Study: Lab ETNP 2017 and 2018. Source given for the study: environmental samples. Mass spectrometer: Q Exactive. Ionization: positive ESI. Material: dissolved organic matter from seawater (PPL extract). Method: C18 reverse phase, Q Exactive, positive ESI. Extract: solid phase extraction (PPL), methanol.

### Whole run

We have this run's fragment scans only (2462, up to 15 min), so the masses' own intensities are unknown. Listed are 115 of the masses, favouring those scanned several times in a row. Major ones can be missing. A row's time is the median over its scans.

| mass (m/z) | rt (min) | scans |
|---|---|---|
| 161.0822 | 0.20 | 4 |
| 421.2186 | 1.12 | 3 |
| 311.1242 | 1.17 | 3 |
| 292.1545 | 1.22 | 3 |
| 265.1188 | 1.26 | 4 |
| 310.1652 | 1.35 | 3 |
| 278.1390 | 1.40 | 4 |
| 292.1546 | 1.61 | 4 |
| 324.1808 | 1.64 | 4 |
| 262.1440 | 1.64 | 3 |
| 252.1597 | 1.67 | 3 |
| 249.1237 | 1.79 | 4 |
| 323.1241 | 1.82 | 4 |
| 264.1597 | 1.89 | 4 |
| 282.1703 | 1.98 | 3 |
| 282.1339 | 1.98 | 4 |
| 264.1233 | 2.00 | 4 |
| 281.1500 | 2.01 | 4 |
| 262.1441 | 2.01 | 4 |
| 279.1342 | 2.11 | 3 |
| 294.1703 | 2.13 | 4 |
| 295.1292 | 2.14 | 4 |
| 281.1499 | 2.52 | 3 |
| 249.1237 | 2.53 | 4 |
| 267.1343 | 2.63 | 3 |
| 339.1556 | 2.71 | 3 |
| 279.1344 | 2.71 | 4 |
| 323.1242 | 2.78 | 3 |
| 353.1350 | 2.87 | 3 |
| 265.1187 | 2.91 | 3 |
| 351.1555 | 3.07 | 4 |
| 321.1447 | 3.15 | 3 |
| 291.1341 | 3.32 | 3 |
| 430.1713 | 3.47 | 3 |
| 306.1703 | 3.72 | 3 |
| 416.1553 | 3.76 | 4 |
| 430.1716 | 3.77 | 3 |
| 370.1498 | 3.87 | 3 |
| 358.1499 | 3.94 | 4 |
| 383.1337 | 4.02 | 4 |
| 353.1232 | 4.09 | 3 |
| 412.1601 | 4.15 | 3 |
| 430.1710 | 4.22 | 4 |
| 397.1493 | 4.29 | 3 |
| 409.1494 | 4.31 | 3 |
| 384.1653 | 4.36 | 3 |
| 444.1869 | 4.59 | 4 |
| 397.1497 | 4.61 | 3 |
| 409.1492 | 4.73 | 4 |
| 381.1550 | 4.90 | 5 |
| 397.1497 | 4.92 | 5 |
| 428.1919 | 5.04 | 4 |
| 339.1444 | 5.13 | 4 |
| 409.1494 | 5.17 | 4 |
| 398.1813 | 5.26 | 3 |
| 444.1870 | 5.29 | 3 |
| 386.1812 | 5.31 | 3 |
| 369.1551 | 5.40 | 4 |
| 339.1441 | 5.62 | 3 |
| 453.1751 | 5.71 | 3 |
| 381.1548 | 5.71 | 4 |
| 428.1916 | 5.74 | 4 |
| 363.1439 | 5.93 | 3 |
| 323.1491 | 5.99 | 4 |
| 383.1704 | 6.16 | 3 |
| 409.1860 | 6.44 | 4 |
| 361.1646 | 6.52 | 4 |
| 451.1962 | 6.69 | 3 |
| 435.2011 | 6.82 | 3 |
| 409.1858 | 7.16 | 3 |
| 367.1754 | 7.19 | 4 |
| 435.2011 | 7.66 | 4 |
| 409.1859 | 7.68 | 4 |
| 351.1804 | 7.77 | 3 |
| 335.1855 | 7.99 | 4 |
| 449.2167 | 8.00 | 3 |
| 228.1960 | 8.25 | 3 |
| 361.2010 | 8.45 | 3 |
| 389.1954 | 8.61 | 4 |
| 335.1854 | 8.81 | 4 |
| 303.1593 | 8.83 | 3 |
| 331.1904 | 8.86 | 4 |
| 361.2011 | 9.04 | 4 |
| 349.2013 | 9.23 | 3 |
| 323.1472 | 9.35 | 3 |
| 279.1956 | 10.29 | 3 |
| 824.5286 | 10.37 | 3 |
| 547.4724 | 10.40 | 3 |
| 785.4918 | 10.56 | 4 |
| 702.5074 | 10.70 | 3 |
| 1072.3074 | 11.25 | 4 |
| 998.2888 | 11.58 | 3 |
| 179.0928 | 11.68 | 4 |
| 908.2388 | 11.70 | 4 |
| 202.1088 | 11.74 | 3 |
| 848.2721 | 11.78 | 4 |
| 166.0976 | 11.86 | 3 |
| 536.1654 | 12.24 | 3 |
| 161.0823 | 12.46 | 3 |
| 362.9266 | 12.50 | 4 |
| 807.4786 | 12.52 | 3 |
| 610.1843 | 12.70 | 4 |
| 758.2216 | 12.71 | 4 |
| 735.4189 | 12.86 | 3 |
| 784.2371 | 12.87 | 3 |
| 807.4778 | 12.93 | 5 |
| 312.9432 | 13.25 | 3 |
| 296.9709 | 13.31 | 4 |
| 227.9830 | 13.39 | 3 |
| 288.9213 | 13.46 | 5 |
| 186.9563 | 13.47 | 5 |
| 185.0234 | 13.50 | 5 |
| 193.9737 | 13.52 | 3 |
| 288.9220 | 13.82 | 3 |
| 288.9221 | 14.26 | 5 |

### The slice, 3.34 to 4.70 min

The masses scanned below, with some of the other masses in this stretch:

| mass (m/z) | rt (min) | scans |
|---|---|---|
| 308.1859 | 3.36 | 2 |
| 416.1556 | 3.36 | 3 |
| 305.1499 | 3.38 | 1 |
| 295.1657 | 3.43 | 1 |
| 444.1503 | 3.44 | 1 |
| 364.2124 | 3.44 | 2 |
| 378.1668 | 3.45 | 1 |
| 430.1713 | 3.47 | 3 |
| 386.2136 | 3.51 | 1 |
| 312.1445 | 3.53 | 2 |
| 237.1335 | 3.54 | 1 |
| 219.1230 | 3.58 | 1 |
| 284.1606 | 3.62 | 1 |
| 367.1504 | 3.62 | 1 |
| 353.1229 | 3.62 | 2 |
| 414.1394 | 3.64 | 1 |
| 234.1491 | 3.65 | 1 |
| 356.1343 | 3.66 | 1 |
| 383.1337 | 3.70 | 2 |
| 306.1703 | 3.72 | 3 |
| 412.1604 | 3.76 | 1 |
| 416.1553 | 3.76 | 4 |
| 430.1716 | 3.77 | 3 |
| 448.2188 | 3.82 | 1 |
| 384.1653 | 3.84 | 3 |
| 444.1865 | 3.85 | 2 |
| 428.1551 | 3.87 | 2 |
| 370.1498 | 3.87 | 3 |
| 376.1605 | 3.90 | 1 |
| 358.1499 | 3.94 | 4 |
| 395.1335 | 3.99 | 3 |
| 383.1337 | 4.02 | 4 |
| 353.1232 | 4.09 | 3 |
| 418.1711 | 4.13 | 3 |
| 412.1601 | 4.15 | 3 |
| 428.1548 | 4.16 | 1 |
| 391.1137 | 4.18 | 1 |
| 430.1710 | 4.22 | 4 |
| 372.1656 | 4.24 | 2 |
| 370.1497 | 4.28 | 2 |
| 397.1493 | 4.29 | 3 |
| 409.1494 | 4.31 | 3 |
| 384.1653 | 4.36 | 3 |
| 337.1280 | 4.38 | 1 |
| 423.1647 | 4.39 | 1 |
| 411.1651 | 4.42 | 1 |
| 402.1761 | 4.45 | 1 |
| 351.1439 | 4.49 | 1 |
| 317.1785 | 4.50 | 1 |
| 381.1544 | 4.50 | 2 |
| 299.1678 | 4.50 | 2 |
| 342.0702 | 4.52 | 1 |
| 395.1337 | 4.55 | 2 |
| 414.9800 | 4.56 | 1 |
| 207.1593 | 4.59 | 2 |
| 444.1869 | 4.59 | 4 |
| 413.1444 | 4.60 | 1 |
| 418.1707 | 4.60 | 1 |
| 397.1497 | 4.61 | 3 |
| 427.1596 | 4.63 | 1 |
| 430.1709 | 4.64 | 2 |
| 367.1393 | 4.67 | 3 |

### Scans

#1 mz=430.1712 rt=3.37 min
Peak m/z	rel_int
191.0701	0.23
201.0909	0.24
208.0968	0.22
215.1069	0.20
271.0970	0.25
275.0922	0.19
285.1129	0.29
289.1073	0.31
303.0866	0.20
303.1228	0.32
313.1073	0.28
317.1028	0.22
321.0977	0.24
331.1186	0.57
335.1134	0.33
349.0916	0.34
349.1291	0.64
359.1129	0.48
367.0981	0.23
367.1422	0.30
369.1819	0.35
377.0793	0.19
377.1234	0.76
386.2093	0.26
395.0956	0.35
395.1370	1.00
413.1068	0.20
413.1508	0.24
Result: The ion is C19H28NO10+. Estimated probability 1.00.
Peak assignments:
191.0701 C11H11O3+
201.0909 C13H13O2+
208.0968 C11H14NO3+
215.1069 C14H15O2+
271.0970 C16H15O4+
285.1129 C17H17O4+
289.1073 C16H17O5+
303.0866 C16H15O6+
303.1228 C17H19O5+
313.1073 C18H17O5+
317.1028 C17H17O6+
321.0977 C16H17O7+
331.1186 C18H19O6+
335.1134 C17H19O7+
349.0916 C17H17O8+
349.1291 C18H21O7+
359.1129 C19H19O7+
377.1234 C19H21O8+ (2 H2O + NH3 lost)

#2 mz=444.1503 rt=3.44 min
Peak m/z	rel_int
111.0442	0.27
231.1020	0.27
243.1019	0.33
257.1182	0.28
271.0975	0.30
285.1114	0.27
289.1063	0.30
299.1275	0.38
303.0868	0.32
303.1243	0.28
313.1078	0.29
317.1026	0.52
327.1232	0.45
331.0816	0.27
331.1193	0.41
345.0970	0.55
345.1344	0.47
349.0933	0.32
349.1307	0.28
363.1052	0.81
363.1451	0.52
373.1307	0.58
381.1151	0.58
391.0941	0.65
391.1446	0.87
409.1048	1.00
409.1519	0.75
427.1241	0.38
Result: The ion is C19H26NO11+.

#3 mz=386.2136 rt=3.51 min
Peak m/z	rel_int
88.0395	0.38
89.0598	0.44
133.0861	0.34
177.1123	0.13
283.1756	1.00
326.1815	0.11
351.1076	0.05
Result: By mass alone: 133.0861 C6H13O3+, 89.0598 C4H9O2+, 88.0395 C3H6NO2+. Often a marker: 133.0861 (polyethylene glycol unit), 89.0598 (polyethylene glycol unit); isomers are possible. No confident formula. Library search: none.

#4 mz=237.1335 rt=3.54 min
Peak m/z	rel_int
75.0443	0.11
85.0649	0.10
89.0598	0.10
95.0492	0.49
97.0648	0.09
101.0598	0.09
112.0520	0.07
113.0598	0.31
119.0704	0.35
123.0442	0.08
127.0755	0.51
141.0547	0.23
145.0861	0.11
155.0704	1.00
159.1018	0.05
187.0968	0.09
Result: Ion C10H21O6+, likely [M+H]+ of C10H20O6; structure open. Estimated probability 0.99.
Peak assignments:
75.0443 C3H7O2+
85.0649 C5H9O+
89.0598 C4H9O2+
95.0492 C6H7O+
97.0648 C6H9O+
101.0598 C5H9O2+
113.0598 C6H9O2+
119.0704 C5H11O3+
123.0442 C7H7O2+
127.0755 C7H11O2+
141.0547 C7H9O3+
145.0861 C7H13O3+ (C3H8O3 lost)
155.0704 C8H11O3+
159.1018 C8H15O3+ (C2H6O3 lost)
187.0968 C9H15O4+

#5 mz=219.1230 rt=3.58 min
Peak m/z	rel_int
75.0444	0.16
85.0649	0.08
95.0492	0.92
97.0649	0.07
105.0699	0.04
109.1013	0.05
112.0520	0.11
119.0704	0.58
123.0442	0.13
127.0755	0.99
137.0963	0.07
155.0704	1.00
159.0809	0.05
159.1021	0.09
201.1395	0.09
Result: Elutes with scan 4, and together they fit one molecule, C10H20O6, as [M+H]+ there and [M+H-H2O]+ here. That would make the ion C10H19O5+.
Peak assignments:
75.0444 C3H7O2+
85.0649 C5H9O+
95.0492 C6H7O+
97.0649 C6H9O+
105.0699 C8H9+
109.1013 C8H13+
119.0704 C5H11O3+
123.0442 C7H7O2+
127.0755 C7H11O2+ (C3H8O3 lost)
137.0963 C9H13O+
155.0704 C8H11O3+
159.1021 C8H15O3+ (C2H4O2 lost)

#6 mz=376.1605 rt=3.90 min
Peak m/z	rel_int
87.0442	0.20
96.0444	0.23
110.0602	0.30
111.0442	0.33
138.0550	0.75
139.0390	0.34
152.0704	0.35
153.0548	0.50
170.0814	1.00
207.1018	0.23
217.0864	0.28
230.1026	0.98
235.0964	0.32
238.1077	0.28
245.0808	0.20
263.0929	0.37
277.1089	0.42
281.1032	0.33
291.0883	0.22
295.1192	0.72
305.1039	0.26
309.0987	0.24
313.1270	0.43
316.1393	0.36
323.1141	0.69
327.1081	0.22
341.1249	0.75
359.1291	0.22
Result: The ion is C16H26NO9+. Estimated probability 1.00.
Peak assignments:
87.0442 C4H7O2+
111.0442 C6H7O2+
139.0390 C7H7O3+
152.0704 C8H10NO2+
153.0548 C8H9O3+
170.0814 C8H12NO3+
207.1018 C12H15O3+
217.0864 C13H13O3+
230.1026 C10H16NO5+
235.0964 C13H15O4+
238.1077 C12H16NO4+
245.0808 C14H13O4+
281.1032 C14H17O6+
316.1393 C14H22NO7+ (C2H4O2 lost)
327.1081 C15H19O8+

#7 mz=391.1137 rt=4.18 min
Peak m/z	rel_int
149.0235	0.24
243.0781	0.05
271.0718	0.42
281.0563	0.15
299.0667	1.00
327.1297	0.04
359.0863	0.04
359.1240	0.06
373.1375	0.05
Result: Ion C18H19N2O8+, likely [M+H]+ of C18H18N2O8; structure open. Estimated probability 0.92.
Peak assignments:
149.0235 C8H5O3+
271.0718 C14H11N2O4+
281.0563 C15H9N2O4+
299.0667 C15H11N2O5+ (C3H8O3 lost)

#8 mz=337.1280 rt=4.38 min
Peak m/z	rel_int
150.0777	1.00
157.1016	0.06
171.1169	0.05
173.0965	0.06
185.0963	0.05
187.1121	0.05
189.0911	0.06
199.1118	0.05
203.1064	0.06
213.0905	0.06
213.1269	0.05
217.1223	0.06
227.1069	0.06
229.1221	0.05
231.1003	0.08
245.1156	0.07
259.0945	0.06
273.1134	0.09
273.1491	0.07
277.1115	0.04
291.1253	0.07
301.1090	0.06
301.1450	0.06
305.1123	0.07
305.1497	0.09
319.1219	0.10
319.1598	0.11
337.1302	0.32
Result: The ion is C17H21O7+. A better scan would help confirm this. Much of the strong signal is not assigned to this ion.

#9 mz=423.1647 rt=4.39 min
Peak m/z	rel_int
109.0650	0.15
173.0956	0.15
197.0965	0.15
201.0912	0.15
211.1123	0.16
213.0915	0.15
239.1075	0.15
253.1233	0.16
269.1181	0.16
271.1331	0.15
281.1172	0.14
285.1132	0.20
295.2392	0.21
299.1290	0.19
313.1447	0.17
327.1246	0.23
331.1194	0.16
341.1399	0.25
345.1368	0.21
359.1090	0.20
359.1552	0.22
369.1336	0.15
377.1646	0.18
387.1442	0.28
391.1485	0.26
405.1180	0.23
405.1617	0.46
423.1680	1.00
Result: Ion C21H27O9+, likely [M+H]+ of C21H26O9; structure open. A better scan would help confirm this. Estimated probability 0.84.
Peak assignments:
109.0650 C7H9O+
173.0956 C12H13O+
197.0965 C14H13O+
201.0912 C13H13O2+
211.1123 C15H15O+
213.0915 C14H13O2+
239.1075 C16H15O2+
253.1233 C17H17O2+
269.1181 C17H17O3+
271.1331 C17H19O3+
281.1172 C18H17O3+
285.1132 C17H17O4+
299.1290 C18H19O4+
313.1447 C19H21O4+
369.1336 C21H21O6+ (3 H2O lost)
387.1442 C21H23O7+ (2 H2O lost)
423.1680 C21H27O9+ precursor

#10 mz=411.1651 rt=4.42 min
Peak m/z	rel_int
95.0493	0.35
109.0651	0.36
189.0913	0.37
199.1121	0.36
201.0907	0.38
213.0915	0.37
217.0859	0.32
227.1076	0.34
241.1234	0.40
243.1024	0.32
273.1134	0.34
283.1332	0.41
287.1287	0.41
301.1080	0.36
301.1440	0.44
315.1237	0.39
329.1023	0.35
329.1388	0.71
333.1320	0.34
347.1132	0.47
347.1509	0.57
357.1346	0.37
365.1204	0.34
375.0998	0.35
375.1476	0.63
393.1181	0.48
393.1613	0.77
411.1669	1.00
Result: The ion is C20H27O9+. Estimated probability 1.00. Class: Prenol lipids.
Peak assignments:
95.0493 C6H7O+
109.0651 C7H9O+
189.0913 C12H13O2+
199.1121 C14H15O+
201.0907 C13H13O2+
213.0915 C14H13O2+
217.0859 C13H13O3+
227.1076 C15H15O2+
241.1234 C16H17O2+
243.1024 C15H15O3+
273.1134 C16H17O4+
283.1332 C18H19O3+
287.1287 C17H19O4+
301.1080 C17H17O5+
301.1440 C18H21O4+
315.1237 C18H19O5+
329.1023 C18H17O6+
329.1388 C19H21O5+
347.1132 C18H19O7+
357.1346 C20H21O6+ (3 H2O lost)
411.1669 C20H27O9+ precursor

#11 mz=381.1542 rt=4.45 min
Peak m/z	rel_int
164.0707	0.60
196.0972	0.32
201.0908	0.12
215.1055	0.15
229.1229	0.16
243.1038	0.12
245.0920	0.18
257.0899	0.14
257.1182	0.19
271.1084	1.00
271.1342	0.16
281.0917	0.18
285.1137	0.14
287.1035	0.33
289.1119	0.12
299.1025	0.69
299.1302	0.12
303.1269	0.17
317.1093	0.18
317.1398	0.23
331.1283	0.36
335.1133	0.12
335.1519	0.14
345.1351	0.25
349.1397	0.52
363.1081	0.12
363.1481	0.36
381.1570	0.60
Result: Ion C19H25O8+, likely [M+H]+ of C19H24O8; structure open.

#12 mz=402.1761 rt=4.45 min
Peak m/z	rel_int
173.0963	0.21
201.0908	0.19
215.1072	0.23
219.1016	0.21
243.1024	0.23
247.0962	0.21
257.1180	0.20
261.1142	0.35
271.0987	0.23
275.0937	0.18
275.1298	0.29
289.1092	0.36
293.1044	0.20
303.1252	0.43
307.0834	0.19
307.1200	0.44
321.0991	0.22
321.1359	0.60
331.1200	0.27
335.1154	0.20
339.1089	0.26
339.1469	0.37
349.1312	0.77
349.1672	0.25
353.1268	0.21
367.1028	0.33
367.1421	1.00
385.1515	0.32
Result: The ion is C18H28NO9+. A better scan would help confirm this.

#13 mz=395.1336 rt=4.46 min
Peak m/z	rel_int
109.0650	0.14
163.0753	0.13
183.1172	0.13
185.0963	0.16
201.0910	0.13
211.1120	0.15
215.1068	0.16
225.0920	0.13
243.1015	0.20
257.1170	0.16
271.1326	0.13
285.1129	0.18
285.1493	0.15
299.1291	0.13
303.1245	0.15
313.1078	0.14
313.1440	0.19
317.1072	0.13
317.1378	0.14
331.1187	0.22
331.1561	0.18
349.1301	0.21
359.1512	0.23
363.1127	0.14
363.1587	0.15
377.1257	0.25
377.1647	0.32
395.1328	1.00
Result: Ion C19H23O9+, likely [M+H]+ of C19H22O9; structure open. Estimated probability 0.90.
Peak assignments:
109.0650 C7H9O+
163.0753 C10H11O2+
183.1172 C14H15+
185.0963 C13H13O+
201.0910 C13H13O2+
211.1120 C15H15O+
215.1068 C14H15O2+
225.0920 C15H13O2+
243.1015 C15H15O3+
257.1170 C16H17O3+
271.1326 C17H19O3+
285.1129 C17H17O4+
299.1291 C18H19O4+ (CH4O5 lost)
313.1078 C18H17O5+
331.1187 C18H19O6+ (CH2O2 + H2O lost)
395.1328 C19H23O9+ precursor

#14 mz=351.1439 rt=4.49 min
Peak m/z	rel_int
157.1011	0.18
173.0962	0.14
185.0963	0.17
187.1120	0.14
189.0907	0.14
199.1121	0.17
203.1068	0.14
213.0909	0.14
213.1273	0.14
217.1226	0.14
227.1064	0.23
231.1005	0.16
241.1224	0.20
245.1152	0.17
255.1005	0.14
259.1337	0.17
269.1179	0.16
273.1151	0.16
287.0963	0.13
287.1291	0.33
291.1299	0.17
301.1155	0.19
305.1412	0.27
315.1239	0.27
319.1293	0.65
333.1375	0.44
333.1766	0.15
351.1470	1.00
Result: Mass differences fit 2 H2O to 315.1239, CH2O2 + H2O to 287.1291, C6H10O5 to 189.0907. By mass alone: 157.1011 C12H13+. No confident formula. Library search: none.

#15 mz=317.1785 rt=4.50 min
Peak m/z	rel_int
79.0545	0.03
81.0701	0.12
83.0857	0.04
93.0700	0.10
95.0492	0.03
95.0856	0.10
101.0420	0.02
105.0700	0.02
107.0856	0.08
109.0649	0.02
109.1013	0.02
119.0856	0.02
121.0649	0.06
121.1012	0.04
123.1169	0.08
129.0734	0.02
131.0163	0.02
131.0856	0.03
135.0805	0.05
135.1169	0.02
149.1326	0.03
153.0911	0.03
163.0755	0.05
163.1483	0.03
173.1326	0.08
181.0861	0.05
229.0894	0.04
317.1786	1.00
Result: Tentative formulas, best first: C16H29O4S+, score 0.52. If right, neutral C16H28O4S, [M+H]+. Assuming C16H29O4S+: fragment formulas: 229.0894 C11H17O3S+, 181.0861 C10H13O3+, 173.1326 C13H17+, 163.1483 C12H19+, 163.0755 C10H11O2+, 153.0911 C9H13O2+, 149.1326 C11H17+, 135.1169 C10H15+, 135.0805 C9H11O+, 131.0856 C10H11+, 131.0163 C5H7O2S+, 129.0734 C7H13S+, 123.1169 C9H15+, 121.1012 C9H13+, 121.0649 C8H9O+, 119.0856 C9H11+, 109.1013 C8H13+, 109.0649 C7H9O+, 107.0856 C8H11+, 105.0700 C8H9+, 101.0420 C5H9S+, 95.0856 C7H11+, 95.0492 C6H7O+, 93.0700 C7H9+, 83.0857 C6H11+, 81.0701 C6H9+, 79.0545 C6H7+. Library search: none.

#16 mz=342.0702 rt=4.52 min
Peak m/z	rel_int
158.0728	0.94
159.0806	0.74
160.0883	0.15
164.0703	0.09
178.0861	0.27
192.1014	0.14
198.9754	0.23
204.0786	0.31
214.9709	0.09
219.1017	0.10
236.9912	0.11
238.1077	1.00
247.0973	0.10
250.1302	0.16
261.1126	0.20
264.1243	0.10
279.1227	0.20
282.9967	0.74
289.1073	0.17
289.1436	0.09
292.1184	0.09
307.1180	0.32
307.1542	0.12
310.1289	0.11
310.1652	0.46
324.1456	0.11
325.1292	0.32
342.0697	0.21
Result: Probably not a sample metabolite as such: calcium adduct ion, CaC10H19N2O7Na+. Estimated probability 0.63.

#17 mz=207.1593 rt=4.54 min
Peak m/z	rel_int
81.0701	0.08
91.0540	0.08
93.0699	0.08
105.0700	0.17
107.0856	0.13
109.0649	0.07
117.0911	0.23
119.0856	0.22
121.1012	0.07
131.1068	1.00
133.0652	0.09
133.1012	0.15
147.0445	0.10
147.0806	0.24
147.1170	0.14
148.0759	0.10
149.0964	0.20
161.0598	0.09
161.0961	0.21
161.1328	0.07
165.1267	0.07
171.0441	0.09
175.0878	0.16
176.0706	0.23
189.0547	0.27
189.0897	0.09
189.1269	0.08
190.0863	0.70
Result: Ion C10H23O4+, likely [M+H]+ of C10H22O4; structure open.

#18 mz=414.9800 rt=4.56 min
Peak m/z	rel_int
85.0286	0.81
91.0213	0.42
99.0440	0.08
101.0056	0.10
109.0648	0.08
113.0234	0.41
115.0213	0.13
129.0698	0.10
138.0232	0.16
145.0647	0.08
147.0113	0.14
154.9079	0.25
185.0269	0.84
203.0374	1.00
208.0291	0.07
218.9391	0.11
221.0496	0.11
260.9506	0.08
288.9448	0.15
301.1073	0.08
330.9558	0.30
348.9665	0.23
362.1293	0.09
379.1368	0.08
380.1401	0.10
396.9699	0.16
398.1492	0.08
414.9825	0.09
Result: Mass differences fit H2O to 396.9699. By mass alone: 145.0647 C10H9O+, 129.0698 C10H9+, 113.0234 C5H5O3+, 109.0648 C7H9O+, 99.0440 C5H7O2+, 85.0286 C4H5O2+. No confident formula. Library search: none.

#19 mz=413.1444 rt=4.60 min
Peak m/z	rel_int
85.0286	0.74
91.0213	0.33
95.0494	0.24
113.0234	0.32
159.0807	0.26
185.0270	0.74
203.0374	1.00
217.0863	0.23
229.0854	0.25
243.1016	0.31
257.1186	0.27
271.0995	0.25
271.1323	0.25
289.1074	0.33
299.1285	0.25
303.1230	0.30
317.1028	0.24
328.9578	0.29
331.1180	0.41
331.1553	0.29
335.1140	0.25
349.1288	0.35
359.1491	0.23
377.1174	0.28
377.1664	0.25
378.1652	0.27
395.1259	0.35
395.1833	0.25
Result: Ion C19H25O10+, likely [M+H]+ of C19H24O10; structure open. Estimated probability 0.92.
Peak assignments:
85.0286 C4H5O2+
95.0494 C6H7O+
113.0234 C5H5O3+
159.0807 C11H11O+
217.0863 C13H13O3+
229.0854 C14H13O3+
243.1016 C15H15O3+
271.1323 C17H19O3+
289.1074 C16H17O5+
299.1285 C18H19O4+
303.1230 C17H19O5+
317.1028 C17H17O6+
331.1180 C18H19O6+
335.1140 C17H19O7+ (C2H6O3 lost)
349.1288 C18H21O7+ (CH2O2 + H2O lost)

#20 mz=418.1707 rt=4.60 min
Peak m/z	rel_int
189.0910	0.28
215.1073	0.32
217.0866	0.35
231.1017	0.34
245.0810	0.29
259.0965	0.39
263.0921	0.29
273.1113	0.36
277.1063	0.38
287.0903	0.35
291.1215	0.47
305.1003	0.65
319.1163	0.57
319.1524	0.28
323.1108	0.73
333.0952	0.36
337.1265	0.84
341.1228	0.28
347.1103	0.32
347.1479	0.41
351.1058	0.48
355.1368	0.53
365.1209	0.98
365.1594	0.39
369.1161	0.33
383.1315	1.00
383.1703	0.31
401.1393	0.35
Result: The ion is C18H28NO10+. A better scan would help confirm this.

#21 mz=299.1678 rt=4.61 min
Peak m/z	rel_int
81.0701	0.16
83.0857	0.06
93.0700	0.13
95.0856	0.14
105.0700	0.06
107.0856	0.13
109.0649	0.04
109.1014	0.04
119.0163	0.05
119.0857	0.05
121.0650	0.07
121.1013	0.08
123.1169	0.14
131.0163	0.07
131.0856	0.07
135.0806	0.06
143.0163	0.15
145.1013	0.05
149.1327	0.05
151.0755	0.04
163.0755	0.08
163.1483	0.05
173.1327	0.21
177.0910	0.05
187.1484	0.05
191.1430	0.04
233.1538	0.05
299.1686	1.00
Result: Ion formula probably C16H27O3S+. Estimated probability 0.75.
Peak assignments:
81.0701 C6H9+
83.0857 C6H11+
93.0700 C7H9+
95.0856 C7H11+
105.0700 C8H9+
107.0856 C8H11+
109.0649 C7H9O+
109.1014 C8H13+
119.0163 C4H7O2S+
119.0857 C9H11+
121.0650 C8H9O+
121.1013 C9H13+
123.1169 C9H15+
131.0163 C5H7O2S+
131.0856 C10H11+
135.0806 C9H11O+
143.0163 C6H7O2S+
145.1013 C11H13+
149.1327 C11H17+
151.0755 C9H11O2+
163.0755 C10H11O2+
163.1483 C12H19+
173.1327 C13H17+
177.0910 C11H13O2+
187.1484 C14H19+
191.1430 C13H19O+
233.1538 C15H21O2+
299.1686 C16H27O3S+ precursor

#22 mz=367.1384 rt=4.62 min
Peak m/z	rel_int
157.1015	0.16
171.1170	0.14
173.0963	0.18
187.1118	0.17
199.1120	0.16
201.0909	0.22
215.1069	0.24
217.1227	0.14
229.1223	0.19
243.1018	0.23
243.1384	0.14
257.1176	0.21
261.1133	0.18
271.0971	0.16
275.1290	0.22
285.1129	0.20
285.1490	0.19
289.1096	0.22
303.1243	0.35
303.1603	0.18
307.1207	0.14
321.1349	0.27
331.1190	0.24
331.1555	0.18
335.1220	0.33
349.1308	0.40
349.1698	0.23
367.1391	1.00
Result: Ion C18H23O8+, likely [M+H]+ of C18H22O8; structure open. Estimated probability 0.94.
Peak assignments:
157.1015 C12H13+
171.1170 C13H15+
173.0963 C12H13O+
187.1118 C13H15O+
199.1120 C14H15O+
201.0909 C13H13O2+
215.1069 C14H15O2+
217.1227 C14H17O2+
229.1223 C15H17O2+
243.1018 C15H15O3+
243.1384 C16H19O2+
257.1176 C16H17O3+
261.1133 C15H17O4+
271.0971 C16H15O4+
275.1290 C16H19O4+ (C2H4O4 lost)
285.1129 C17H17O4+
331.1190 C18H19O6+ (2 H2O lost)
367.1391 C18H23O8+ precursor

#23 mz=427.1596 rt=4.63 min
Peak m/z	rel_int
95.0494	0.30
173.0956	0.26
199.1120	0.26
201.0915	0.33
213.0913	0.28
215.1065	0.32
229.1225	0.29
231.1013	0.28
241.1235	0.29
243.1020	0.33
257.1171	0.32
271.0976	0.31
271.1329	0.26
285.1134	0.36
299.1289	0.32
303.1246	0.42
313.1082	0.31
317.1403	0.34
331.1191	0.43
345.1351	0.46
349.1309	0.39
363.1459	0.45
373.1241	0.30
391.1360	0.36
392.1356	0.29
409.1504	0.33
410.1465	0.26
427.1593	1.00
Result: Ion C20H27O10+, likely [M+H]+ of C20H26O10; structure open. Estimated probability 0.96.
Peak assignments:
95.0494 C6H7O+
173.0956 C12H13O+
199.1120 C14H15O+
201.0915 C13H13O2+
213.0913 C14H13O2+
215.1065 C14H15O2+
229.1225 C15H17O2+
231.1013 C14H15O3+
241.1235 C16H17O2+
243.1020 C15H15O3+
257.1171 C16H17O3+
271.1329 C17H19O3+
285.1134 C17H17O4+
299.1289 C18H19O4+
313.1082 C18H17O5+
409.1504 C20H25O9+ (H2O lost)
427.1593 C20H27O10+ precursor

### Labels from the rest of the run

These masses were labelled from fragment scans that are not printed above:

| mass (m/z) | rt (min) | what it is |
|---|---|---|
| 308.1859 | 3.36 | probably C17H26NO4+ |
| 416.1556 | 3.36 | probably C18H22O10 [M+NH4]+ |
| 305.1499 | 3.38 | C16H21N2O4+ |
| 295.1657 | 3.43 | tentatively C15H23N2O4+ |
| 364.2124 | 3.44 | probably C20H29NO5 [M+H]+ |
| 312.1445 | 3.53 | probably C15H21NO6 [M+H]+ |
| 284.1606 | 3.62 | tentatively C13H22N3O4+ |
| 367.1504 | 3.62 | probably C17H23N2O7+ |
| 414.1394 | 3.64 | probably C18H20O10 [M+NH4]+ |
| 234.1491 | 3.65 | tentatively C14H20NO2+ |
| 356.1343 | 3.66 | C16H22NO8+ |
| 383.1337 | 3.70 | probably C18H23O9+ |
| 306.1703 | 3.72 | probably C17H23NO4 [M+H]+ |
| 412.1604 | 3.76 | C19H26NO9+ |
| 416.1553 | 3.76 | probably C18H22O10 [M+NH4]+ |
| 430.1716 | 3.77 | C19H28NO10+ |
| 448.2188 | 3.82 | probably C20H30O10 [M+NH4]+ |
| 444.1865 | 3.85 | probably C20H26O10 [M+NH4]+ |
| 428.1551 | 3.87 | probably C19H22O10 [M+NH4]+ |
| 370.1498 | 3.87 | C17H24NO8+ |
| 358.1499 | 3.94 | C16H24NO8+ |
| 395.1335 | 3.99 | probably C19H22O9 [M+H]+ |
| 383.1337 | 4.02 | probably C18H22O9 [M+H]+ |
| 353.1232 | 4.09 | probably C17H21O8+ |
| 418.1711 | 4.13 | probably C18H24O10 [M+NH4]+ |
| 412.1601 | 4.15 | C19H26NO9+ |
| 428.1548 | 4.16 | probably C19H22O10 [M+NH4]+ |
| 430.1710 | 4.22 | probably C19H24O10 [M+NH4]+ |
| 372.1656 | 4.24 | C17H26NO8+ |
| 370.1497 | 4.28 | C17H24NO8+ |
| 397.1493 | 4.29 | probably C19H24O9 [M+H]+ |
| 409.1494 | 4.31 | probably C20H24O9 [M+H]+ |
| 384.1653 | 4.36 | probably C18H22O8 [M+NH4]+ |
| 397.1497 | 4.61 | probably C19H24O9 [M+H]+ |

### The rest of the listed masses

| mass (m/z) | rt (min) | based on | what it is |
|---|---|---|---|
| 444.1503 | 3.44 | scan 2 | probably C19H26NO11+ |
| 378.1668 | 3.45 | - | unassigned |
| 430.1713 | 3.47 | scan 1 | C19H28NO10+ |
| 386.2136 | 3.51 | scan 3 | unassigned |
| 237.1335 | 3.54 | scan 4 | probably C10H20O6 [M+H]+ |
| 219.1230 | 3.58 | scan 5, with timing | probably [M+H-H2O]+ of the molecule that gives 237.1335 (C10H20O6) |
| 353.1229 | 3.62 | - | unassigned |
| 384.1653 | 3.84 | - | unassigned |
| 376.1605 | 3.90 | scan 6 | C16H26NO9+ |
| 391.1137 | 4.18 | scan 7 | probably C18H18N2O8 [M+H]+ |
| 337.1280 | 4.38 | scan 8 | probably C17H21O7+ (the spectrum may be mixed) |
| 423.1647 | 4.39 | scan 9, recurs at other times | probably C21H26O9 [M+H]+ (perhaps background, or a peak's tail) |
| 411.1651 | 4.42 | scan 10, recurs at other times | C20H27O9+ (perhaps background, or a peak's tail) |
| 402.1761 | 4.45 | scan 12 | probably C18H28NO9+ |
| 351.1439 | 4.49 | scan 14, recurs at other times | unassigned (perhaps background, or a peak's tail) |
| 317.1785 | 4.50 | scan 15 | unassigned |
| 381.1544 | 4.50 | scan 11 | probably C19H24O8 [M+H]+ |
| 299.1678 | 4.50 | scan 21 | tentatively C16H27O3S+ |
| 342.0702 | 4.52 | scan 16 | probably a calcium adduct ion |
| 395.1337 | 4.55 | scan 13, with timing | probably [M+H-H2O]+ of the molecule that gives 413.1444 (C19H24O10) |
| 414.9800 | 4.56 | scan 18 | unassigned |
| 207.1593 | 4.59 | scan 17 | probably C10H22O4 [M+H]+ |
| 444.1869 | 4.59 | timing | probably [M+NH4]+ of the molecule that gives 427.1596 (C20H26O10) |
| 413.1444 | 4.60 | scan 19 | probably C19H24O10 [M+H]+ |
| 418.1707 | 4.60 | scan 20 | probably C18H28NO10+ |
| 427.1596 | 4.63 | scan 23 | probably C20H26O10 [M+H]+ |
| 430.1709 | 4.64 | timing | probably [M+NH4]+ of the molecule that gives 413.1444 (C19H24O10) |
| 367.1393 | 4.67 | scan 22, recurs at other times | probably C18H22O8 [M+H]+ (perhaps background, or a peak's tail) |

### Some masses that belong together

- At 3.54 min, 2 masses probably come from one molecule, C10H20O6: 237.1335 [M+H]+ and 219.1230 [M+H-H2O]+.
- At 4.60 min, 3 masses probably come from one molecule, C19H24O10: 413.1444 [M+H]+, 430.1709 [M+NH4]+ and 395.1337 [M+H-H2O]+.
- At 4.63 min, 2 masses probably come from one molecule, C20H26O10: 427.1596 [M+H]+ and 444.1869 [M+NH4]+.